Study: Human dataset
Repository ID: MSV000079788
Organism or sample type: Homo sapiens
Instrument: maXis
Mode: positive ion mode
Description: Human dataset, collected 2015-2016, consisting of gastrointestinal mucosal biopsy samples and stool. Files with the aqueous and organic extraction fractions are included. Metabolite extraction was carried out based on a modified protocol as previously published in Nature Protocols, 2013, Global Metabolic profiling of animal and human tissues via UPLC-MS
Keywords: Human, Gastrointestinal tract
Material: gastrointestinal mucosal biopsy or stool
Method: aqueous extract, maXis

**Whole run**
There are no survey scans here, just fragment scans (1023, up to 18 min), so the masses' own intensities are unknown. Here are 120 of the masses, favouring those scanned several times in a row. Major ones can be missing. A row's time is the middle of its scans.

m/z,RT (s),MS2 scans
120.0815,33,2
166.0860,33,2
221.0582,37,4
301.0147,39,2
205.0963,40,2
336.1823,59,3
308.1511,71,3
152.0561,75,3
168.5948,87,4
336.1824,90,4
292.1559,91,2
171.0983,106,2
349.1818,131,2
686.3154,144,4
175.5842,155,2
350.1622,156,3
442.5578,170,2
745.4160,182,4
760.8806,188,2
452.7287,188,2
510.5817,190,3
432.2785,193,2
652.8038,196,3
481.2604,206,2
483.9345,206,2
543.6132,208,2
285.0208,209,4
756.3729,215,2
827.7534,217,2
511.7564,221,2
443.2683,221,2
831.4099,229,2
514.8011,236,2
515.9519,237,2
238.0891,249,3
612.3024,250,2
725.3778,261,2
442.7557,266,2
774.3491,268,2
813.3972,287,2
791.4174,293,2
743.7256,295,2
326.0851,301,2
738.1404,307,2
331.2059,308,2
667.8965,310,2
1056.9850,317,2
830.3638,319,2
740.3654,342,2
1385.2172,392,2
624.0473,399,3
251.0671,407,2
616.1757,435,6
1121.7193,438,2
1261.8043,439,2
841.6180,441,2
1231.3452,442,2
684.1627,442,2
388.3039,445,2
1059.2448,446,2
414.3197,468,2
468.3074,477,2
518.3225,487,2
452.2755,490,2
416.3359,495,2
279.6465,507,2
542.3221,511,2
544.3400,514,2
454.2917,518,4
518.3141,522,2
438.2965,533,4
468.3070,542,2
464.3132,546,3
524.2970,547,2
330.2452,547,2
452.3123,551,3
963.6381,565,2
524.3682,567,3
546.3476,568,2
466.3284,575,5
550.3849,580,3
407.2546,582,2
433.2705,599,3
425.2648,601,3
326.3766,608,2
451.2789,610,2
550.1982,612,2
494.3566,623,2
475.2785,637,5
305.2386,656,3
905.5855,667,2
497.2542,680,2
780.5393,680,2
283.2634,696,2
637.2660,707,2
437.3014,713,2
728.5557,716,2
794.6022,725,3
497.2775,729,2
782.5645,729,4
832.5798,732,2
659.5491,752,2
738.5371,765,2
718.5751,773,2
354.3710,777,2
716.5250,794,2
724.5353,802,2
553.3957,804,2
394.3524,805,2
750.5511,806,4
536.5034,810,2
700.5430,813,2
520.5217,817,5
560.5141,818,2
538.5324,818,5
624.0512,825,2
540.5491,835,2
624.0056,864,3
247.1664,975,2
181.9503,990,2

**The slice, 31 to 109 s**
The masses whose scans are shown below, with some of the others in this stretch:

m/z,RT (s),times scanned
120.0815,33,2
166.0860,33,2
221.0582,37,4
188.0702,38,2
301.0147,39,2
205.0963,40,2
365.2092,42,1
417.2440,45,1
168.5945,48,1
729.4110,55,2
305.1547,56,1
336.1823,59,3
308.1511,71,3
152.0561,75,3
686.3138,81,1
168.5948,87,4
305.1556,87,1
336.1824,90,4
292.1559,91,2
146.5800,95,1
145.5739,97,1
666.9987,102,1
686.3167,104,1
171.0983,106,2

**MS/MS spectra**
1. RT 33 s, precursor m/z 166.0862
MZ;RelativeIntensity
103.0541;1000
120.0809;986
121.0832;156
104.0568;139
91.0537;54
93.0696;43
[M+H]+ of C9H11NO2; best candidate, uncertain: Phenylalanine, NC(Cc1ccccc1)C(=O)O. (p = 0.67).
Peak formulas, by exact mass:
- 103.0541 C8H7+ (CH5NO2 lost)
- 93.0696 C7H9+ (C2H3NO2 lost)
- 91.0537 C7H7+ (C2H5NO2 lost)
Structure candidates for C9H11NO2 [M+H]+, most likely first:
- 67% Phenylalanine, NC(Cc1ccccc1)C(=O)O
- 33% none of these

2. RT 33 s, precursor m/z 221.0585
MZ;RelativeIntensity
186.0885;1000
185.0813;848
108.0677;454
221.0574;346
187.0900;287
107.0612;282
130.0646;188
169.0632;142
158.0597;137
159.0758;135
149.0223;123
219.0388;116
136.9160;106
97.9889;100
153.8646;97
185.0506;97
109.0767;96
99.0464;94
Likely formula C10H9ClN4 ([M+H]+, ion C10H10ClN4+). (p = 0.81).
Peak formulas, by exact mass:
- 221.0574 C10H10ClN4+ precursor
- 186.0885 C10H10N4+•
- 185.0813 C10H9N4+ (HCl lost)
- 169.0632 C10H7N3+•
- 130.0646 C9H8N+ (CH2ClN3 lost)
- 109.0767 C6H9N2+
- 108.0677 C6H8N2+•
- 107.0612 C6H7N2+

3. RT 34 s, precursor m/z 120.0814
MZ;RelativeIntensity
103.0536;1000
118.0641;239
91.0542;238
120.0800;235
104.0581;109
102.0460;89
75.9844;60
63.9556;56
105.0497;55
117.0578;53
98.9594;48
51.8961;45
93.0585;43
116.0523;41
The ion is C8H10N+. (p = 1.00).
Peak formulas, by exact mass:
- 103.0536 C8H7+ (NH3 lost)
- 91.0542 C7H7+ (CH3N lost)

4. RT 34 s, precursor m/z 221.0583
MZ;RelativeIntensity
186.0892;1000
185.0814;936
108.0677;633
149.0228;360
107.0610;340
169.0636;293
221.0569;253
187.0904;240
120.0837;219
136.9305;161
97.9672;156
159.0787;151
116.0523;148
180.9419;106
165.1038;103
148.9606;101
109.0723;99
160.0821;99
Likely formula C10H9ClN4 ([M+H]+, ion C10H10ClN4+). A better scan would help confirm this. (p = 0.76).
Peak formulas, by exact mass:
- 221.0569 C10H10ClN4+ precursor
- 186.0892 C10H10N4+•
- 185.0814 C10H9N4+ (HCl lost)
- 169.0636 C10H7N3+•
- 159.0787 C9H9N3+•
- 108.0677 C6H8N2+•
- 107.0610 C6H7N2+

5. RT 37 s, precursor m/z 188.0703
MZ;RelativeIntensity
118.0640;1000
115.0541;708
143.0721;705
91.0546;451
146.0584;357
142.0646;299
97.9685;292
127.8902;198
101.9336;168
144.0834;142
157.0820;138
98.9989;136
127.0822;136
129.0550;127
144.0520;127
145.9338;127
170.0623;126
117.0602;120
The ion is C11H10NO2+.

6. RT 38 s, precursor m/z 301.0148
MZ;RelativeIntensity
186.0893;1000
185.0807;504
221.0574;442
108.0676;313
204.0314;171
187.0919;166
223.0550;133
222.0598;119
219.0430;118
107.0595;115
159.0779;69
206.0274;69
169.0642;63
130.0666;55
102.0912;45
Losses from the precursor: SO3 to 221.0574. Tentative formulas, best first: C10H10ClN4O3S+ 0.15.

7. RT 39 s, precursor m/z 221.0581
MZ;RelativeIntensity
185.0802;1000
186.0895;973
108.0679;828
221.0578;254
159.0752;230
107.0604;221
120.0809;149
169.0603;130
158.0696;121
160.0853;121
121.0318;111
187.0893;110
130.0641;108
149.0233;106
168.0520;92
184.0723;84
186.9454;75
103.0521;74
Likely formula C10H9ClN4 ([M+H]+, ion C10H10ClN4+). (p = 0.80).
Peak formulas, by exact mass:
- 221.0578 C10H10ClN4+ precursor
- 186.0895 C10H10N4+•
- 130.0641 C9H8N+ (CH2ClN3 lost)
- 108.0679 C6H8N2+•
- 107.0604 C6H7N2+

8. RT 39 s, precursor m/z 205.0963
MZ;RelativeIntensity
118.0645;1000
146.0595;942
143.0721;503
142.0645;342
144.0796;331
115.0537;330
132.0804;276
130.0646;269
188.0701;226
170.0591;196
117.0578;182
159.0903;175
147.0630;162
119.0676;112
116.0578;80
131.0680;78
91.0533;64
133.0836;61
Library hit: Tryptophan; C11H12N2O2; [M+H]+; NC(Cc1c[nH]c2ccccc12)C(=O)O. Belongs to Organoheterocyclic compounds / Indoles and derivatives.
Peak formulas, by exact mass:
- 188.0701 C11H10NO2+ (NH3 lost)
- 170.0591 C11H8NO+ (H2O + NH3 lost)
- 159.0903 C10H11N2+ tryptophan immonium
- 146.0595 C9H8NO+ (C2H5NO lost)
- 144.0796 C10H10N+ (CH3NO2 lost)
- 143.0721 C10H9N+•
- 142.0645 C10H8N+ (CH5NO2 lost)
- 132.0804 C9H10N+ from *Cc1c[nH]c2ccccc12
- 130.0646 C9H8N+ indolylmethyl (quinolinium)
- 118.0645 C8H8N+ from *c1c[nH]c2ccccc12
- 117.0578 C8H7N+•
- 115.0537 C9H7+ (C2H6N2O2 lost)
- 91.0533 C7H7+

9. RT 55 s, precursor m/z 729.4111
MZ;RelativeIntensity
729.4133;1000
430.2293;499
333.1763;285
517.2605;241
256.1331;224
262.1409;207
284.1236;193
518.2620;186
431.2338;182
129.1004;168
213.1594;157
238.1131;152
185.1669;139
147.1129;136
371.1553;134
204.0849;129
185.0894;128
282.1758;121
Ion formula probably C32H57N8O11+. (p = 0.53).
Peak formulas, by exact mass:
- 729.4133 C32H57N8O11+ precursor
- 282.1758 C9H24N5O5+
- 262.1409 C11H16N7O+
- 256.1331 C16H18NO2+
- 238.1131 C6H16N5O5+
- 213.1594 C11H21N2O2+
- 147.1129 C6H15N2O2+
Structure candidates for C32H56N8O11 [M+H]+, most likely first:
- 15% CC(C)CC(NC(=O)C(N)C(C)C)C(=O)NC(CO)C(=O)N1CCCC1C(=O)NC(C)C(=O)NC(CC(=O)O)C(=O)NC(CCCCN)C(=O)O
- 85% none of these

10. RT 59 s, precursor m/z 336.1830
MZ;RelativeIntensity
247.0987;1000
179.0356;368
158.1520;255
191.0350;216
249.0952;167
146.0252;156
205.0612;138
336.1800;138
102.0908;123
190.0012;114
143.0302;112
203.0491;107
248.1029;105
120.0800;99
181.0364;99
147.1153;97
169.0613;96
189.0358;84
[M+H]+ of C18H26ClN3O; best candidate, uncertain: Hydroxychloroquine, CCN(CCO)CCCC(C)Nc1ccnc2cc(Cl)ccc12. (p = 0.58). Likely class: Quinolines and derivatives.
Peak formulas, by exact mass:
- 336.1800 C18H27ClN3O+ precursor
- 247.0987 C14H16ClN2+ (C4H11NO lost)
- 203.0491 C12H10ClN+•
- 179.0356 C9H8ClN2+
- 147.1153 C11H15+
- 102.0908 C5H12NO+
Structure candidates for C18H26ClN3O [M+H]+, most likely first:
- 58% Hydroxychloroquine, CCN(CCO)CCCC(C)Nc1ccnc2cc(Cl)ccc12
- 4% CCN(CCO)CCCC(C)Nc1ccnc2ccc(Cl)cc12
- 38% none of these

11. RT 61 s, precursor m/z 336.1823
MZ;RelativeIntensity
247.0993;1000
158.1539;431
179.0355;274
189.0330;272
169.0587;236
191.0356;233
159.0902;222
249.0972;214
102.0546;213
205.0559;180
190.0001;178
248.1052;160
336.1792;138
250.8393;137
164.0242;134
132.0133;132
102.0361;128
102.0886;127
[M+H]+ of C18H26ClN3O; best candidate, uncertain: Hydroxychloroquine, CCN(CCO)CCCC(C)Nc1ccnc2cc(Cl)ccc12.

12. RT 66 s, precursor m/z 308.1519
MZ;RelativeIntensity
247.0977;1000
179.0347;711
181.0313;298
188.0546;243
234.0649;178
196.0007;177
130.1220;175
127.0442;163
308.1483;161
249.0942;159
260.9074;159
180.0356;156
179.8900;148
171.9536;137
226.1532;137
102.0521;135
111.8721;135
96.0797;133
[M+H]+ of C16H22ClN3O; best candidate, uncertain: Cletoquine, CC(CCCNCCO)Nc1ccnc2cc(Cl)ccc12. Much of the strong signal is not assigned to this ion.

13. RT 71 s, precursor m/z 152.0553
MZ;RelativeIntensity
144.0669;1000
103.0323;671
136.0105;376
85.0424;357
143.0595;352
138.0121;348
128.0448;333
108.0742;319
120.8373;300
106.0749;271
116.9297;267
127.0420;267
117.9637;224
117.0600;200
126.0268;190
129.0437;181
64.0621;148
Unknown.

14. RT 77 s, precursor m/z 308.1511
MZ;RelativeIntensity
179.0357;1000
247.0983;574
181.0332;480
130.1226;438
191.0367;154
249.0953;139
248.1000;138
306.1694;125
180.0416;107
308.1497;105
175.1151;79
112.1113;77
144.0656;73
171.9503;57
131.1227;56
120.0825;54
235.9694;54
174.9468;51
[M+H]+ of C16H22ClN3O; best candidate, uncertain: Cletoquine, CC(CCCNCCO)Nc1ccnc2cc(Cl)ccc12. (p = 0.58).
Peak formulas, by exact mass:
- 308.1497 C16H23ClN3O+ precursor
- 247.0983 C14H16ClN2+ (C2H7NO lost)
- 191.0367 C10H8ClN2+
- 179.0357 C9H8ClN2+
- 130.1226 C7H16NO+
- 112.1113 C7H14N+
Structure candidates for C16H22ClN3O [M+H]+, most likely first:
- 58% Cletoquine, CC(CCCNCCO)Nc1ccnc2cc(Cl)ccc12
- 3% CCNCC(O)CC(C)Nc1ccnc2cc(Cl)ccc12 (in silico)
- 39% none of these

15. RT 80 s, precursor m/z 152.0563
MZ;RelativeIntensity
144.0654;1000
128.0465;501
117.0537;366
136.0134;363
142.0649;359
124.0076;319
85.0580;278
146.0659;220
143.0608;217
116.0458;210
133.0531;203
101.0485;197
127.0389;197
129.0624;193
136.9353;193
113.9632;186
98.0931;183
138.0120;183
Ion formula probably C5H6N5O+. Much of the strong signal is not assigned to this ion.

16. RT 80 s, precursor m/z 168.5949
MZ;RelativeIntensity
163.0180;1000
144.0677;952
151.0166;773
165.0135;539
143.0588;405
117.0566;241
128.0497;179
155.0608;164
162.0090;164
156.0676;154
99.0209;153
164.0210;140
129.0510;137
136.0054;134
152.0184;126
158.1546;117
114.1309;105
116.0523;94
No annotation.

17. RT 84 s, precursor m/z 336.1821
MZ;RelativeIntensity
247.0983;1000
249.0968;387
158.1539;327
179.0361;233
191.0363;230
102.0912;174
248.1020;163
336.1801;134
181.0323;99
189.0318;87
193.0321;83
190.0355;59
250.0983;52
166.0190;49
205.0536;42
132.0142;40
[M+H]+ of C18H26ClN3O; best candidate, uncertain: Hydroxychloroquine, CCN(CCO)CCCC(C)Nc1ccnc2cc(Cl)ccc12. A better scan would help confirm this. (p = 0.52).
Peak formulas, by exact mass:
- 336.1801 C18H27ClN3O+ precursor
- 247.0983 C14H16ClN2+ (C4H11NO lost)
- 191.0363 C10H8ClN2+
- 179.0361 C9H8ClN2+
- 158.1539 C9H20NO+
- 102.0912 C5H12NO+
Structure candidates for C18H26ClN3O [M+H]+, most likely first:
- 52% Hydroxychloroquine, CCN(CCO)CCCC(C)Nc1ccnc2cc(Cl)ccc12
- 4% CCN(CCO)CCCC(C)Nc1ccnc2ccc(Cl)cc12
- 44% none of these

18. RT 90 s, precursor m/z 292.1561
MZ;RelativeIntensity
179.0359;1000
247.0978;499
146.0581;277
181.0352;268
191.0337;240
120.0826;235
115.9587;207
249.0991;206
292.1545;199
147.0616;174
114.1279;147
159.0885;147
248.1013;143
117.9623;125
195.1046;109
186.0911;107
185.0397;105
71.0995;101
Likely formula C16H22ClN3 ([M+H]+, ion C16H23ClN3+). Much of the strong signal is not assigned to this ion.

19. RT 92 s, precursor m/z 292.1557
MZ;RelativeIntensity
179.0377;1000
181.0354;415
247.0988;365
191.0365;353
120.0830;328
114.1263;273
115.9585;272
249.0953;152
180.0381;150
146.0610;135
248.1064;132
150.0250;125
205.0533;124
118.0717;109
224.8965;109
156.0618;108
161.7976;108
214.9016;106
Likely formula C16H22ClN3 ([M+H]+, ion C16H23ClN3+).

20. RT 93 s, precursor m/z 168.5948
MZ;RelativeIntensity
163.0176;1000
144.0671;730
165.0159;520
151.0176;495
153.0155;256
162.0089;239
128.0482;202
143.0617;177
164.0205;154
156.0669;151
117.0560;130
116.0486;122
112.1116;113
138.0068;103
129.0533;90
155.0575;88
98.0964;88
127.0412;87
Unassigned.

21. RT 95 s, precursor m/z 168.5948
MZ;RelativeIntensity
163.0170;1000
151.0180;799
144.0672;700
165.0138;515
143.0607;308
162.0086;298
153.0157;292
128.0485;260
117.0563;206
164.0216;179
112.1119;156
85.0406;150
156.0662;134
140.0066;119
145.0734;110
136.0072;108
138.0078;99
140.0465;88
Unassigned.

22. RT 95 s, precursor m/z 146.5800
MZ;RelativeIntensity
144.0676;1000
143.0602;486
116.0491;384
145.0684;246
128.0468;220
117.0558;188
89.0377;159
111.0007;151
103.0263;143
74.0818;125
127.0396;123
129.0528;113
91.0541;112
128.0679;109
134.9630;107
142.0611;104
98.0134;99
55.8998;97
Unassigned.

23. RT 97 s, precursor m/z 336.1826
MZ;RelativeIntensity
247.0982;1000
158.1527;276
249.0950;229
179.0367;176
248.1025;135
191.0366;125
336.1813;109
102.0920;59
Tentative: Hydroxychloroquine (C18H26ClN3O, [M+H]+), CCN(CCO)CCCC(C)Nc1ccnc2cc(Cl)ccc12, or a close isomer.
Peak formulas, by exact mass:
- 336.1813 C18H27ClN3O+ precursor
- 247.0982 C14H16ClN2+ (C4H11NO lost)
- 191.0366 C10H8ClN2+
- 179.0367 C9H8ClN2+
- 158.1527 C9H20NO+
- 102.0920 C5H12NO+

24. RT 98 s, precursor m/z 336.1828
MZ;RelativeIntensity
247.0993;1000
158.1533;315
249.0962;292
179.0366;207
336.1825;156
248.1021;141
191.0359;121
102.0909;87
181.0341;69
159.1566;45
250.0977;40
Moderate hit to Hydroxychloroquine, CCN(CCO)CCCC(C)Nc1ccnc2cc(Cl)ccc12; C18H26ClN3O as [M+H]+. The formula is firmer than the structure. Compound class: Organoheterocyclic compounds > Quinolines and derivatives.
Peak formulas, by exact mass:
- 336.1825 C18H27ClN3O+ precursor
- 247.0993 C14H16ClN2+ (C4H11NO lost)
- 191.0359 C10H8ClN2+
- 179.0366 C9H8ClN2+
- 158.1533 C9H20NO+
- 102.0909 C5H12NO+

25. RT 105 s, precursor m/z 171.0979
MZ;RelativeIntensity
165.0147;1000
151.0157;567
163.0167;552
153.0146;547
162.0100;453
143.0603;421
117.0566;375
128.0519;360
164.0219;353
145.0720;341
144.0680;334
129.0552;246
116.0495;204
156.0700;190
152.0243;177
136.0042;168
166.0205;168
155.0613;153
No confident match or formula.

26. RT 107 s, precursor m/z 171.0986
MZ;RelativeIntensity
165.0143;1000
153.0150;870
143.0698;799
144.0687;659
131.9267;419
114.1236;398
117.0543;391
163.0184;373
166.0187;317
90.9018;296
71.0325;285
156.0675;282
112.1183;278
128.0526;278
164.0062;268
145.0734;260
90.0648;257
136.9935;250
Unassigned.

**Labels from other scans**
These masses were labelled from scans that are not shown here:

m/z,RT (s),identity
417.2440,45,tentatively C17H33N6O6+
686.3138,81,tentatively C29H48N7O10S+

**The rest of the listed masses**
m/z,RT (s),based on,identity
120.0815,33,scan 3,C8H10N+
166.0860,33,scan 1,"tentatively Phenylalanine, C9H11NO2 [M+H]+"
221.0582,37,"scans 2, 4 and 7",probably C10H9ClN4 [M+H]+
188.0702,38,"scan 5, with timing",probably [M+H-NH3]+ of the molecule that gives 205.0963 (putatively Tryptophan)
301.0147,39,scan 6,no label
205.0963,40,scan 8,"putatively Tryptophan, C11H12N2O2 [M+H]+"
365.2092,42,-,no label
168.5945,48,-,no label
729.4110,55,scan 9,tentatively C32H57N8O11+
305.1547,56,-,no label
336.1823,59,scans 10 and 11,"tentatively Hydroxychloroquine, C18H26ClN3O [M+H]+"
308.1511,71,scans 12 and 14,"tentatively Cletoquine, C16H22ClN3O [M+H]+ (the spectrum may be mixed)"
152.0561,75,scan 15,tentatively C5H6N5O+ (the spectrum may be mixed)
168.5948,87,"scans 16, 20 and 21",no label
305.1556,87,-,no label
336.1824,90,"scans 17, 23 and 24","tentatively Hydroxychloroquine, C18H26ClN3O [M+H]+"
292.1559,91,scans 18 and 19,probably C16H22ClN3 [M+H]+ (the spectrum may be mixed)
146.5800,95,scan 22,no label
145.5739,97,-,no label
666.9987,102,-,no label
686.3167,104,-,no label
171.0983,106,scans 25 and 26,no label

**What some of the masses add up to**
- At 40 s, 2 masses probably come from one molecule, putatively Tryptophan (C11H12N2O2): 205.0963 [M+H]+ and 188.0702 [M+H-NH3]+.